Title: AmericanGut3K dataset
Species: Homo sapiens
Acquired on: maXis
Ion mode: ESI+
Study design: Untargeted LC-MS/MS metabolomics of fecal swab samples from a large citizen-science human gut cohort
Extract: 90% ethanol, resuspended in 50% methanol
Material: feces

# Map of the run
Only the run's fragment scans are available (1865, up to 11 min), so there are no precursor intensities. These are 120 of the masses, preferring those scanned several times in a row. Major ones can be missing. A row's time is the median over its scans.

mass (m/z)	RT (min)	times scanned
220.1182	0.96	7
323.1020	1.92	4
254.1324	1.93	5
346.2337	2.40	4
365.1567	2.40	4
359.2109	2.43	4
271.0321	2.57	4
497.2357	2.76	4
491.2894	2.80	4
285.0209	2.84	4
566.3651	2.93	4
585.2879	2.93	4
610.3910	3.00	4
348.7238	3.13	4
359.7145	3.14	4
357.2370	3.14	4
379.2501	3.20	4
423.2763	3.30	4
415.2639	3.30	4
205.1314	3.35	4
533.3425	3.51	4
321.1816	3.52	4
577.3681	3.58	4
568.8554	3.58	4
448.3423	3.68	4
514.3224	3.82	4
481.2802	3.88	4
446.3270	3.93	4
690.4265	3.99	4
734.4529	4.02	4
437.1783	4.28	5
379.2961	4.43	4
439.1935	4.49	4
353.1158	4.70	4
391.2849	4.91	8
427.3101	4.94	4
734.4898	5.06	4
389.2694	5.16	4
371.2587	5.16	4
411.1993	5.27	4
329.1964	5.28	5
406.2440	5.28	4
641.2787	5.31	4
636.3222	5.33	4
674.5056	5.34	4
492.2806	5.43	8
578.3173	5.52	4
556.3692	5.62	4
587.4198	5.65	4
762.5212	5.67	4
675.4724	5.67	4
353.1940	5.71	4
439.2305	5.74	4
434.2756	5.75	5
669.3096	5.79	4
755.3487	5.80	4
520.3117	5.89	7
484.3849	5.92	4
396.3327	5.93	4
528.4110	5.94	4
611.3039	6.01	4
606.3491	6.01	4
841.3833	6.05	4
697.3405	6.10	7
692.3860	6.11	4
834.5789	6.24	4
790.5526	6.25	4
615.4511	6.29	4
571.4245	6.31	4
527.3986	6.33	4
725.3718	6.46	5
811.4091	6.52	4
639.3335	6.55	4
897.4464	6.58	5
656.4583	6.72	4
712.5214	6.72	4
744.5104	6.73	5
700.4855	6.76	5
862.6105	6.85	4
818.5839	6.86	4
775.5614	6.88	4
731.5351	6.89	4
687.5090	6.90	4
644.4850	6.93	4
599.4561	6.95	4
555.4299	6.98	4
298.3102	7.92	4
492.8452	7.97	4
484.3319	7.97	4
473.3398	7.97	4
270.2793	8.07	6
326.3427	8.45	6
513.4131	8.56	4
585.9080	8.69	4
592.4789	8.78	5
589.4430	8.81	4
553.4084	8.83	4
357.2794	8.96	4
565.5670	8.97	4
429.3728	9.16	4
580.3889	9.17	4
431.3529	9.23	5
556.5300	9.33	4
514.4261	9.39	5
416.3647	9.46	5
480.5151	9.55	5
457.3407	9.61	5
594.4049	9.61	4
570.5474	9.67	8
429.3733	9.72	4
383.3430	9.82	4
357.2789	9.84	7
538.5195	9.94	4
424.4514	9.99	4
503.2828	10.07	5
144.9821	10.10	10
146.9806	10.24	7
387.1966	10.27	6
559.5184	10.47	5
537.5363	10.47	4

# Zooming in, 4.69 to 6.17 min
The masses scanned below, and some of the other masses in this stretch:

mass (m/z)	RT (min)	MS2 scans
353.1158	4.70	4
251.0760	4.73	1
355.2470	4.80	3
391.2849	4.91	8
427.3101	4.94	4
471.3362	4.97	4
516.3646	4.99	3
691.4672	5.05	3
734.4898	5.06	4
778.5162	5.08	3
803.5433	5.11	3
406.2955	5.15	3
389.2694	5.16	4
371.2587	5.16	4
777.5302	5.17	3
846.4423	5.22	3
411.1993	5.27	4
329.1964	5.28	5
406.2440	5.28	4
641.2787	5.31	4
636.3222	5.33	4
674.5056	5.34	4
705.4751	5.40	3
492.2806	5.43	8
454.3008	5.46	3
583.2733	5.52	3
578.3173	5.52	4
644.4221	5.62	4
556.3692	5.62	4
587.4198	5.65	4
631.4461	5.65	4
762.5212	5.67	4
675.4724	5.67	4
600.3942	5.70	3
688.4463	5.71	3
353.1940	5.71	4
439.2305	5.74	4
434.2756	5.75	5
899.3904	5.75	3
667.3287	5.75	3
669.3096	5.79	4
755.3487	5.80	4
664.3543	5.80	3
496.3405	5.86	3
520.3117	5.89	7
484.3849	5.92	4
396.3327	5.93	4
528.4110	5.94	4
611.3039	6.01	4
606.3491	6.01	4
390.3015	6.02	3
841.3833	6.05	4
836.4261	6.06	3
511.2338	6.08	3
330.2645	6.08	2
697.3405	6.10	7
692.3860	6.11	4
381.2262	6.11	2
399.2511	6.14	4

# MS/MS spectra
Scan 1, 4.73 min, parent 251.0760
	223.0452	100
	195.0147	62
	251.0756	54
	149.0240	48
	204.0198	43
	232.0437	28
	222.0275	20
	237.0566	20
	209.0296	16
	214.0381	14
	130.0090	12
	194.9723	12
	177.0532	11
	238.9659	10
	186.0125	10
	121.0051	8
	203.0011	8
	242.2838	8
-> Losses from the precursor: C2H4 to 223.0452, C3H6 to 209.0296.

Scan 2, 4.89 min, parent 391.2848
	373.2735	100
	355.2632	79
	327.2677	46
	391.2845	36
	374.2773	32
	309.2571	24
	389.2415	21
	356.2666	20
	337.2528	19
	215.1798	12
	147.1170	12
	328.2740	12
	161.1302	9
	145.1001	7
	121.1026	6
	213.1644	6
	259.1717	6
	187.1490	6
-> Tentative: 12-Ketolithocholic acid (C24H38O4, [M+H]+), C12(C)C(=O)CC3C(CCC4CC(O)CCC43C)C1CCC2C(C)CCC(=O)O, or a close isomer.
Peak formulas, by exact mass: m/z 145.1001 C11H13+; m/z 147.1170 C11H15+; m/z 213.1644 C16H21+; m/z 215.1798 C16H23+; m/z 309.2571 C23H33+; m/z 327.2677 C23H35O+ loss of CH2O2 + H2O; m/z 337.2528 C24H33O+ loss of 3 H2O; m/z 355.2632 C24H35O2+ loss of 2 H2O; m/z 373.2735 C24H37O3+ loss of H2O; m/z 391.2845 C24H39O4+ (precursor)

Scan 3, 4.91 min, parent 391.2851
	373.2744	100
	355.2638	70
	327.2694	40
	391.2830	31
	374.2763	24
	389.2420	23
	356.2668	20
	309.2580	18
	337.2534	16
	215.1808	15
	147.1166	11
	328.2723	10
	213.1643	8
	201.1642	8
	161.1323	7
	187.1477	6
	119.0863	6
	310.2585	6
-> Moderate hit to 12-Ketolithocholic acid, CC(CCC(=O)O)C1CCC2C3CCC4CC(O)CCC4(C)C3CC(=O)C12C; C24H38O4 as [M+H]+. The formula is firmer than the structure.
Peak formulas, by exact mass: m/z 147.1166 C11H15+; m/z 161.1323 C12H17+; m/z 187.1477 C14H19+; m/z 201.1642 C15H21+; m/z 213.1643 C16H21+; m/z 309.2580 C23H33+; m/z 327.2694 C23H35O+ loss of CH2O2 + H2O; m/z 337.2534 C24H33O+ loss of 3 H2O; m/z 355.2638 C24H35O2+ loss of 2 H2O; m/z 373.2744 C24H37O3+ loss of H2O; m/z 391.2830 C24H39O4+ (precursor)

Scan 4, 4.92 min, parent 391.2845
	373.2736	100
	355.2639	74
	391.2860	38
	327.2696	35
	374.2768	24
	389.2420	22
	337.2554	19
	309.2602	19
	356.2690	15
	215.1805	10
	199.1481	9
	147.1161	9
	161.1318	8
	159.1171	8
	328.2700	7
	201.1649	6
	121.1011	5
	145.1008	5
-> Level 3: C24H38O4 | [M+H]+ | 12-Ketolithocholic acid or isomer | C(=O)(O)CCC(C)C1CCC2C3CCC4CC(O)CCC4(C)C3CC(=O)C12C.
Peak formulas, by exact mass: m/z 121.1011 C9H13+; m/z 145.1008 C11H13+; m/z 147.1161 C11H15+; m/z 159.1171 C12H15+; m/z 161.1318 C12H17+; m/z 199.1481 C15H19+; m/z 327.2696 C23H35O+ loss of CH2O2 + H2O; m/z 355.2639 C24H35O2+ loss of 2 H2O; m/z 373.2736 C24H37O3+ loss of H2O; m/z 391.2860 C24H39O4+ (precursor)

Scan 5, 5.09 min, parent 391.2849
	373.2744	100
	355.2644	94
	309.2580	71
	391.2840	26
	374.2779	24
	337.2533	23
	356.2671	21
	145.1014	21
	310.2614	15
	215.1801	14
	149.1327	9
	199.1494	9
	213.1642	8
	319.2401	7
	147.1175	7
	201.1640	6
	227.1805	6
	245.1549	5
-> Level 3: C24H38O4 | [M+H]+ | 12-Ketolithocholic acid or isomer | CC(CCC(=O)O)C1CCC2C3CCC4CC(O)CCC4(C)C3CC(=O)C12C.
Peak formulas, by exact mass: m/z 145.1014 C11H13+; m/z 149.1327 C11H17+; m/z 201.1640 C15H21+; m/z 213.1642 C16H21+; m/z 215.1801 C16H23+; m/z 309.2580 C23H33+; m/z 319.2401 C24H31+; m/z 337.2533 C24H33O+ loss of 3 H2O; m/z 355.2644 C24H35O2+ loss of 2 H2O; m/z 373.2744 C24H37O3+ loss of H2O; m/z 391.2840 C24H39O4+ (precursor)

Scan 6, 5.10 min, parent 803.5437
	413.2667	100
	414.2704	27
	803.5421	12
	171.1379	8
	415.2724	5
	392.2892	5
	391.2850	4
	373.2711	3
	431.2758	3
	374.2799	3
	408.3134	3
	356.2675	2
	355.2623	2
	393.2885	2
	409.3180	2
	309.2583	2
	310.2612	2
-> The ion is C48H76NaO8+. (p = 1.00).
Peak formulas, by exact mass: m/z 171.1379 C10H19O2+; m/z 391.2850 C24H39O4+; m/z 803.5421 C48H76NaO8+ (precursor)

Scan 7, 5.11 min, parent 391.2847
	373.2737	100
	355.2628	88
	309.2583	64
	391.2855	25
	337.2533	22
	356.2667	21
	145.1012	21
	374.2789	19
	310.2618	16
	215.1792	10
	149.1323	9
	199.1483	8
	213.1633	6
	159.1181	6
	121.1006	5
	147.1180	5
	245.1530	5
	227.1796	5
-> C24H38O4, [M+H]+: 12-Ketolithocholic acid or an isomer (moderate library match). CC(CCC(=O)O)C1CCC2C3CCC4CC(O)CCC4(C)C3CC(=O)C12C.
Peak formulas, by exact mass: m/z 145.1012 C11H13+; m/z 149.1323 C11H17+; m/z 199.1483 C15H19+; m/z 213.1633 C16H21+; m/z 215.1792 C16H23+; m/z 227.1796 C17H23+; m/z 245.1530 C16H21O2+; m/z 309.2583 C23H33+; m/z 337.2533 C24H33O+ loss of 3 H2O; m/z 355.2628 C24H35O2+ loss of 2 H2O; m/z 373.2737 C24H37O3+ loss of H2O; m/z 391.2855 C24H39O4+ (precursor)

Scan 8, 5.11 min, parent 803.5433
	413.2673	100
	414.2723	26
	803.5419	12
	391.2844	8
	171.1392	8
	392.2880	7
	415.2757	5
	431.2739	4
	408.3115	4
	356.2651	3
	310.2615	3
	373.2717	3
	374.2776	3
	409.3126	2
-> The ion is C48H76NaO8+. (p = 1.00).
Peak formulas, by exact mass: m/z 391.2844 C24H39O4+; m/z 803.5419 C48H76NaO8+ (precursor)

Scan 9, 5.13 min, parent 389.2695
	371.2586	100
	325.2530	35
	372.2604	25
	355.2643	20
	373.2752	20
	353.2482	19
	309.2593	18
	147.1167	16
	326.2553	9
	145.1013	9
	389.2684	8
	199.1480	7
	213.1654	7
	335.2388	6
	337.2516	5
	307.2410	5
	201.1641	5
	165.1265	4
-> The ion is C24H37O4+. (p = 1.00).
Peak formulas, by exact mass: m/z 145.1013 C11H13+; m/z 147.1167 C11H15+; m/z 199.1480 C15H19+; m/z 201.1641 C15H21+; m/z 307.2410 C23H31+; m/z 325.2530 C23H33O+ loss of CH2O2 + H2O; m/z 353.2482 C24H33O2+ loss of 2 H2O; m/z 371.2586 C24H35O3+ loss of H2O; m/z 389.2684 C24H37O4+ (precursor)

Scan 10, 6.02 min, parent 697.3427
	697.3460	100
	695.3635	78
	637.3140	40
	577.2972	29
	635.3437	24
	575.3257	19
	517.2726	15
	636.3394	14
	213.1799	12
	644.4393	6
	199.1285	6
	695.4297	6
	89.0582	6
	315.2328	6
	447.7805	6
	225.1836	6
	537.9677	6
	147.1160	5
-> Low-mass fragments fit 147.1160 C11H15+.

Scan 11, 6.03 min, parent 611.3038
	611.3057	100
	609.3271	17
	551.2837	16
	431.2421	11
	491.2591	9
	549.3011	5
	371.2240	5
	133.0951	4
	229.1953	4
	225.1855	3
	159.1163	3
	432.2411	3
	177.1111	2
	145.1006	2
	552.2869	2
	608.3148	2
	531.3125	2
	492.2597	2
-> Tentative composition C29H48NaO12+. This scan alone may not settle the call. (p = 0.79).
Peak formulas, by exact mass: m/z 145.1006 C11H13+; m/z 159.1163 C12H15+; m/z 177.1111 C8H17O4+; m/z 225.1855 C14H25O2+; m/z 229.1953 C17H25+; m/z 431.2421 C23H36NaO6+; m/z 491.2591 C25H40NaO8+; m/z 549.3011 C28H46NaO9+ loss of CH2O3; m/z 611.3057 C29H48NaO12+ (precursor)

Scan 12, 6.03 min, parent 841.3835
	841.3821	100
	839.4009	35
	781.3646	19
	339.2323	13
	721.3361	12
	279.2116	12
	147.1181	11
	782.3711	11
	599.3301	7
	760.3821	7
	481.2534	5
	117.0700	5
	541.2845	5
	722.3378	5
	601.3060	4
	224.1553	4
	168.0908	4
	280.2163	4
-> Tentative composition C41H54N8NaO10+. This scan alone may not settle the call. (p = 0.78).
Peak formulas, by exact mass: m/z 117.0700 C9H9+; m/z 224.1553 C17H20+•; m/z 841.3821 C41H54N8NaO10+ (precursor)

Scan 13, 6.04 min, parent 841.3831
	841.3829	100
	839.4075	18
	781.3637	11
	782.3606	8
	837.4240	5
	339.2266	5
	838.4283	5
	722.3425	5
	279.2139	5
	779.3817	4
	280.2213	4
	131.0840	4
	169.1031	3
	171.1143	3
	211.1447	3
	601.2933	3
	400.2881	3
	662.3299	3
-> Tentative composition C41H54N8NaO10+. This scan alone may not settle the call. (p = 0.76).
Peak formulas, by exact mass: m/z 779.3817 C40H52N8NaO7+ loss of CH2O3; m/z 781.3637 C39H50N8NaO8+ loss of C2H4O2; m/z 782.3606 C40H51N6NaO9+•; m/z 841.3829 C41H54N8NaO10+ (precursor)

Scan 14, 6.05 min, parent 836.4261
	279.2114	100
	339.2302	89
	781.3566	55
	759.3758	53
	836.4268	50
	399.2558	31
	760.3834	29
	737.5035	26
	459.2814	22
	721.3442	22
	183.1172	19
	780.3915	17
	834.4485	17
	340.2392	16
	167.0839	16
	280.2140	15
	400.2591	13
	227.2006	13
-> Unknown.

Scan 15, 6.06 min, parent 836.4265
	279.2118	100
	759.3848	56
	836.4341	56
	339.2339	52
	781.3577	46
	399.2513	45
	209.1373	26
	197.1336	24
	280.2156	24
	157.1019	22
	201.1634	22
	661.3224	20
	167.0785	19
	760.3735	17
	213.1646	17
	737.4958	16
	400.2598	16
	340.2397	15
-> Unknown.

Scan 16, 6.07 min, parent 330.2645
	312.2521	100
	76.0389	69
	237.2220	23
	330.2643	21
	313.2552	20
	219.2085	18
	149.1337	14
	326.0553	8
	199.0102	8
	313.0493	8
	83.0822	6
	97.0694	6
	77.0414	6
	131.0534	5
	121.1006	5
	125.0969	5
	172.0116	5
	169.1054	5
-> [M+H]+ of C18H35NO4; a weak lead is 3-hydroxyhexadecanoyl glycine, CCCCCCCCCCCCCC(O)CC(=O)NCC(=O)O or something close to it. This scan alone may not settle the call. (p = 0.54).
Peak formulas, by exact mass: m/z 76.0389 C2H6NO2+; m/z 121.1006 C9H13+; m/z 237.2220 C16H29O+ loss of C2H7NO3; m/z 312.2521 C18H34NO3+ loss of H2O; m/z 330.2643 C18H36NO4+ (precursor)
Chance of each structure for C18H35NO4 [M+H]+: 3-hydroxyhexadecanoyl glycine, CCCCCCCCCCCCCC(O)CC(=O)NCC(=O)O: 0.19; something else: 0.81

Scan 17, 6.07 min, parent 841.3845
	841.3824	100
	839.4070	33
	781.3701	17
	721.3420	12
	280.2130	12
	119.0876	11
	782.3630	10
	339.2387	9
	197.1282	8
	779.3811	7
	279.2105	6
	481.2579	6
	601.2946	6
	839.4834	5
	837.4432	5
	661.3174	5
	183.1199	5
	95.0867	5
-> Tentative composition C41H54N8NaO10+. This scan alone may not settle the call. (p = 0.73).
Peak formulas, by exact mass: m/z 197.1282 C10H17N2O2+; m/z 279.2105 C21H27+; m/z 779.3811 C40H52N8NaO7+ loss of CH2O3; m/z 781.3701 C41H49N8O8+; m/z 782.3630 C40H51N6NaO9+•; m/z 841.3824 C41H54N8NaO10+ (precursor)

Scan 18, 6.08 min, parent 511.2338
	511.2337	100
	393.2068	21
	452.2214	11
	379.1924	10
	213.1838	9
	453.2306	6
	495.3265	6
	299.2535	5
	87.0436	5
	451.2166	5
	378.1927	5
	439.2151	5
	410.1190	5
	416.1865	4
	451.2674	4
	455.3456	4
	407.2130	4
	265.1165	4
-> Losses from the precursor: C5H8O4 to 379.1924. Low-mass fragments fit 87.0436 C4H7O2+.

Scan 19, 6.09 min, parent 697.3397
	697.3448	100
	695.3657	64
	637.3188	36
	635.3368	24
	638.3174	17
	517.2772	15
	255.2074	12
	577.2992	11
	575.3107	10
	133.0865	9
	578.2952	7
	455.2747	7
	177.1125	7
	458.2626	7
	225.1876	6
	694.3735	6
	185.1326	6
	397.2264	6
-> Losses from the precursor: C2H4O2 to 637.3188, C6H12O6 to 517.2772. Low-mass fragments fit 133.0865 C6H13O3+.

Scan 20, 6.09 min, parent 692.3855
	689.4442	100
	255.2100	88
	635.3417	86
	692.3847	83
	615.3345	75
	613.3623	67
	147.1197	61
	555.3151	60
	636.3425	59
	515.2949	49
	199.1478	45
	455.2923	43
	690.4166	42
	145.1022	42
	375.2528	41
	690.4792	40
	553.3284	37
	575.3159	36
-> Tentative composition C33H58NO14+. This scan alone may not settle the call.

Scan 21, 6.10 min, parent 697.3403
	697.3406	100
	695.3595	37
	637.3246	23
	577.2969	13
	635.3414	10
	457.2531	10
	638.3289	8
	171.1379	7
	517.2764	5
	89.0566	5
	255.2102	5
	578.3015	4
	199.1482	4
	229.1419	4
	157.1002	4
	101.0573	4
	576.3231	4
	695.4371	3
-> Tentative composition C33H54NaO14+. This scan alone may not settle the call. (p = 0.81).
Peak formulas, by exact mass: m/z 157.1002 C12H13+; m/z 171.1379 C10H19O2+; m/z 199.1482 C15H19+; m/z 255.2102 C19H27+; m/z 457.2531 C25H38NaO6+; m/z 517.2764 C27H42NaO8+; m/z 576.3231 C30H49NaO9+•; m/z 635.3414 C32H52NaO11+ loss of CH2O3; m/z 637.3246 C33H49O12+; m/z 697.3406 C33H54NaO14+ (precursor)

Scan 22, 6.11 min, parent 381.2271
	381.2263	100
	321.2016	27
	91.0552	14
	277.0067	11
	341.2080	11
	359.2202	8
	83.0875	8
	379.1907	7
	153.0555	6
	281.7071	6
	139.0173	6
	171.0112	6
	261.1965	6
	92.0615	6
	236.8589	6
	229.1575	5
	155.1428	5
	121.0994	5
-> Tentative composition C19H34NaO6+. This scan alone may not settle the call.

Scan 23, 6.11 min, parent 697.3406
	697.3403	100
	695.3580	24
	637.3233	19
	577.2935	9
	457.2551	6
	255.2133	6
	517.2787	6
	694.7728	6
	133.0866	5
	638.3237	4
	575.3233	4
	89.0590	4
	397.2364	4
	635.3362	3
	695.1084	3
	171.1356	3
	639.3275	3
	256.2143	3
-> Tentative composition C33H54NaO14+. This scan alone may not settle the call. (p = 0.81).
Peak formulas, by exact mass: m/z 89.0590 C4H9O2+; m/z 133.0866 C6H13O3+; m/z 397.2364 C23H34NaO4+; m/z 457.2551 C25H38NaO6+; m/z 517.2787 C27H42NaO8+; m/z 577.2935 C29H46NaO10+; m/z 635.3362 C32H52NaO11+ loss of CH2O3; m/z 637.3233 C33H49O12+; m/z 697.3403 C33H54NaO14+ (precursor)

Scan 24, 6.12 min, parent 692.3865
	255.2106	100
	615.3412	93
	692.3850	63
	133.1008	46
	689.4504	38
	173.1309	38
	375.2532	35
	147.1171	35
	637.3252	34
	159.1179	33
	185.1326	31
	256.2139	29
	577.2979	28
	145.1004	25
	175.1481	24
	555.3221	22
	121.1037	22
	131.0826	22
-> Tentative composition C33H58NO14+. This scan alone may not settle the call. (p = 0.80).
Peak formulas, by exact mass: m/z 133.1008 C10H13+; m/z 145.1004 C11H13+; m/z 147.1171 C11H15+; m/z 175.1481 C13H19+; m/z 185.1326 C14H17+; m/z 255.2106 C19H27+; m/z 375.2532 C23H35O4+; m/z 577.2979 C31H45O10+; m/z 637.3252 C29H51NO14+•; m/z 692.3850 C33H58NO14+ (precursor)

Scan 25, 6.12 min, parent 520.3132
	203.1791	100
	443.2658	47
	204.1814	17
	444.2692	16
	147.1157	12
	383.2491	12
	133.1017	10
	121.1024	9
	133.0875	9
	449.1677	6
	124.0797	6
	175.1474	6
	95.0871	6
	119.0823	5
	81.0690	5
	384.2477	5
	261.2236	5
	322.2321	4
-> Tentative composition C25H46NO10+. (p = 0.70).
Peak formulas, by exact mass: m/z 81.0690 C6H9+; m/z 133.1017 C10H13+; m/z 147.1157 C11H15+; m/z 175.1474 C13H19+; m/z 203.1791 C15H23+; m/z 443.2658 C23H39O8+ loss of C2H7NO2

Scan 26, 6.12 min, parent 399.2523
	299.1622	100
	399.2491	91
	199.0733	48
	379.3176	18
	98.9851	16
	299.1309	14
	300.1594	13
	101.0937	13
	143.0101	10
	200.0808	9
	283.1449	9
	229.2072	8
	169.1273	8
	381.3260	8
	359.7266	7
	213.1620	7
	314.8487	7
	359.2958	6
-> [M+H]+ of C18H39O7P; probably Tri(butoxyethyl)phosphate, CCCCOCCOP(=O)(OCCOCCCC)OCCOCCCC or a near isomer. (p = 0.90).
Peak formulas, by exact mass: m/z 143.0101 C2H8O5P+; m/z 199.0733 C6H16O5P+; m/z 213.1620 C16H21+; m/z 283.1449 C15H24O3P+; m/z 299.1622 C12H28O6P+; m/z 399.2491 C18H40O7P+ (precursor)
Chance of each structure for C18H39O7P [M+H]+: Tri(butoxyethyl)phosphate, CCCCOCCOP(=O)(OCCOCCCC)OCCOCCCC: 0.54; tris[1-(2-methylpropoxy)ethyl] phosphate, CC(C)COC(C)OP(=O)(OC(C)OCC(C)C)OC(C)OCC(C)C: 0.13; something else: 0.33

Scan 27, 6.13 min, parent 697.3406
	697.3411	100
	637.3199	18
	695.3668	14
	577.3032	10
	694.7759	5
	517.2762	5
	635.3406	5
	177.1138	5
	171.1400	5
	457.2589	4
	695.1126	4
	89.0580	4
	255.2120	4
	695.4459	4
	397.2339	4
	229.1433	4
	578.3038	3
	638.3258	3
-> Tentative composition C33H54NaO14+. This scan alone may not settle the call.

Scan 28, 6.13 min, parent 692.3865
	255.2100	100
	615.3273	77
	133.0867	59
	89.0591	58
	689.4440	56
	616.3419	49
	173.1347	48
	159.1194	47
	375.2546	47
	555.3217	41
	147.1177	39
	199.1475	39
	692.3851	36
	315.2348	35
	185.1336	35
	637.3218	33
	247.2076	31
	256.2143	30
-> Tentative composition C33H58NO14+. This scan alone may not settle the call. (p = 0.79).
Peak formulas, by exact mass: m/z 89.0591 C4H9O2+; m/z 199.1475 C15H19+; m/z 255.2100 C19H27+; m/z 615.3273 C30H49NO12+•; m/z 616.3419 C31H52O12+•; m/z 692.3851 C33H58NO14+ (precursor)

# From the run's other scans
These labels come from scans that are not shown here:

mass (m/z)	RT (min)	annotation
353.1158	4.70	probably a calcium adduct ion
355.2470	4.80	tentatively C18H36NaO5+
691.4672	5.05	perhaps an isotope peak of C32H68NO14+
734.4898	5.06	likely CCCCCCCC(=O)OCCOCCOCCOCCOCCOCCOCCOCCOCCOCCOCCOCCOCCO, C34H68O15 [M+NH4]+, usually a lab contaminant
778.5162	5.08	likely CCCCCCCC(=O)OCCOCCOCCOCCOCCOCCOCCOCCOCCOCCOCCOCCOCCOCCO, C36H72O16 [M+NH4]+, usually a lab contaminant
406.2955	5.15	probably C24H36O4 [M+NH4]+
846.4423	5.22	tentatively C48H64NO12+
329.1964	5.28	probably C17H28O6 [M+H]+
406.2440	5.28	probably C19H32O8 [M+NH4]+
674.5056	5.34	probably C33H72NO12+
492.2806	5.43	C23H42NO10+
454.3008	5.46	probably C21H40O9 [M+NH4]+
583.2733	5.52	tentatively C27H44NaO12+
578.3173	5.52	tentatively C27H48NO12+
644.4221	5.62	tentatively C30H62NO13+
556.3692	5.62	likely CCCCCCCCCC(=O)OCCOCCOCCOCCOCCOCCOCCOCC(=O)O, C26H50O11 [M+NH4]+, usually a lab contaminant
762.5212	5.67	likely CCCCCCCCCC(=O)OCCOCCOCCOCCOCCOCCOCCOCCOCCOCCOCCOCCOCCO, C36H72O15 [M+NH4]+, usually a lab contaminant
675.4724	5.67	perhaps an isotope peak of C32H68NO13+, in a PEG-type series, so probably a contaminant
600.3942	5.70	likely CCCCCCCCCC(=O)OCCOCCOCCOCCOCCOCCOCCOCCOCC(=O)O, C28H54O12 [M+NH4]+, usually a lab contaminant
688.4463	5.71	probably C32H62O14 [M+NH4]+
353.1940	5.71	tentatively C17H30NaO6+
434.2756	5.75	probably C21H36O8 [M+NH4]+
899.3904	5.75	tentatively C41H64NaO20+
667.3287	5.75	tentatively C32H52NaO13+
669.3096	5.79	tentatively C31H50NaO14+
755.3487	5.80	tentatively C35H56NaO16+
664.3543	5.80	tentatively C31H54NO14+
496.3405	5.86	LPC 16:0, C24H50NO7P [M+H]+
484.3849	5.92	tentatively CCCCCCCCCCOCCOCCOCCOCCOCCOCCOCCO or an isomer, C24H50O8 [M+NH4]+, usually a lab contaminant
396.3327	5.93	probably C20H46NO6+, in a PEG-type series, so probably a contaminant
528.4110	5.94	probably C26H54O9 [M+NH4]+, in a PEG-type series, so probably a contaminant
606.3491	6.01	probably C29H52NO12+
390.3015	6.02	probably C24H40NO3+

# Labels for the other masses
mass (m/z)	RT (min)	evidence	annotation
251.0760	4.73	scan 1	not assigned
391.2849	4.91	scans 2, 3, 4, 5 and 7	tentatively 12-Ketolithocholic acid or an isomer, C24H38O4 [M+H]+
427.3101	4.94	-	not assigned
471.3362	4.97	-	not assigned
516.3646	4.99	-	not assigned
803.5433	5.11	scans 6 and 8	C48H76NaO8+
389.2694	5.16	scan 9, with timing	probably [M+H]+ of the molecule that gives 406.2955 (C24H36O4)
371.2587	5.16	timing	probably [M+H-H2O]+ of the molecule that gives 406.2955 (C24H36O4)
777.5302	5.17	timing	probably [2M+H]+ of the molecule that gives 406.2955 (C24H36O4)
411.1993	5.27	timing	probably [M+Na]+ of the molecule that gives 406.2440 (C19H32O8)
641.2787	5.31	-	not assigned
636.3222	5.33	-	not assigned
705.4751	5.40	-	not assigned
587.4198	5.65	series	likely an ethoxylated polymer, in a series 44.026 Da apart in neutral mass
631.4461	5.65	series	likely an ethoxylated polymer, in a series 44.026 Da apart in neutral mass
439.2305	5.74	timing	probably [M+Na]+ of the molecule that gives 434.2756 (C21H36O8)
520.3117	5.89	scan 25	tentatively C25H46NO10+
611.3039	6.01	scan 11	tentatively C29H48NaO12+
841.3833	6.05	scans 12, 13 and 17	tentatively C41H54N8NaO10+
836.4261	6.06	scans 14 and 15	not assigned
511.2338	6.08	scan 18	not assigned
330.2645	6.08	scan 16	tentatively 3-hydroxyhexadecanoyl glycine or an isomer, C18H35NO4 [M+H]+
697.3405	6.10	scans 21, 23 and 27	tentatively C33H54NaO14+
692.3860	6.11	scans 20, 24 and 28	tentatively C33H58NO14+
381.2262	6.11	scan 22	tentatively C19H34NaO6+
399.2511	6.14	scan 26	likely Tri(butoxyethyl)phosphate or an isomer, C18H39O7P [M+H]+, usually a lab contaminant

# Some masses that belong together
- At 5.15 min, 4 masses probably come from one molecule, C24H36O4: 406.2955 [M+NH4]+, 389.2694 [M+H]+, 371.2587 [M+H-H2O]+ and 777.5302 [2M+H]+.
- At 5.28 min, 2 masses probably come from one molecule, C19H32O8: 406.2440 [M+NH4]+ and 411.1993 [M+Na]+.
- At 5.75 min, 2 masses probably come from one molecule, C21H36O8: 434.2756 [M+NH4]+ and 439.2305 [M+Na]+.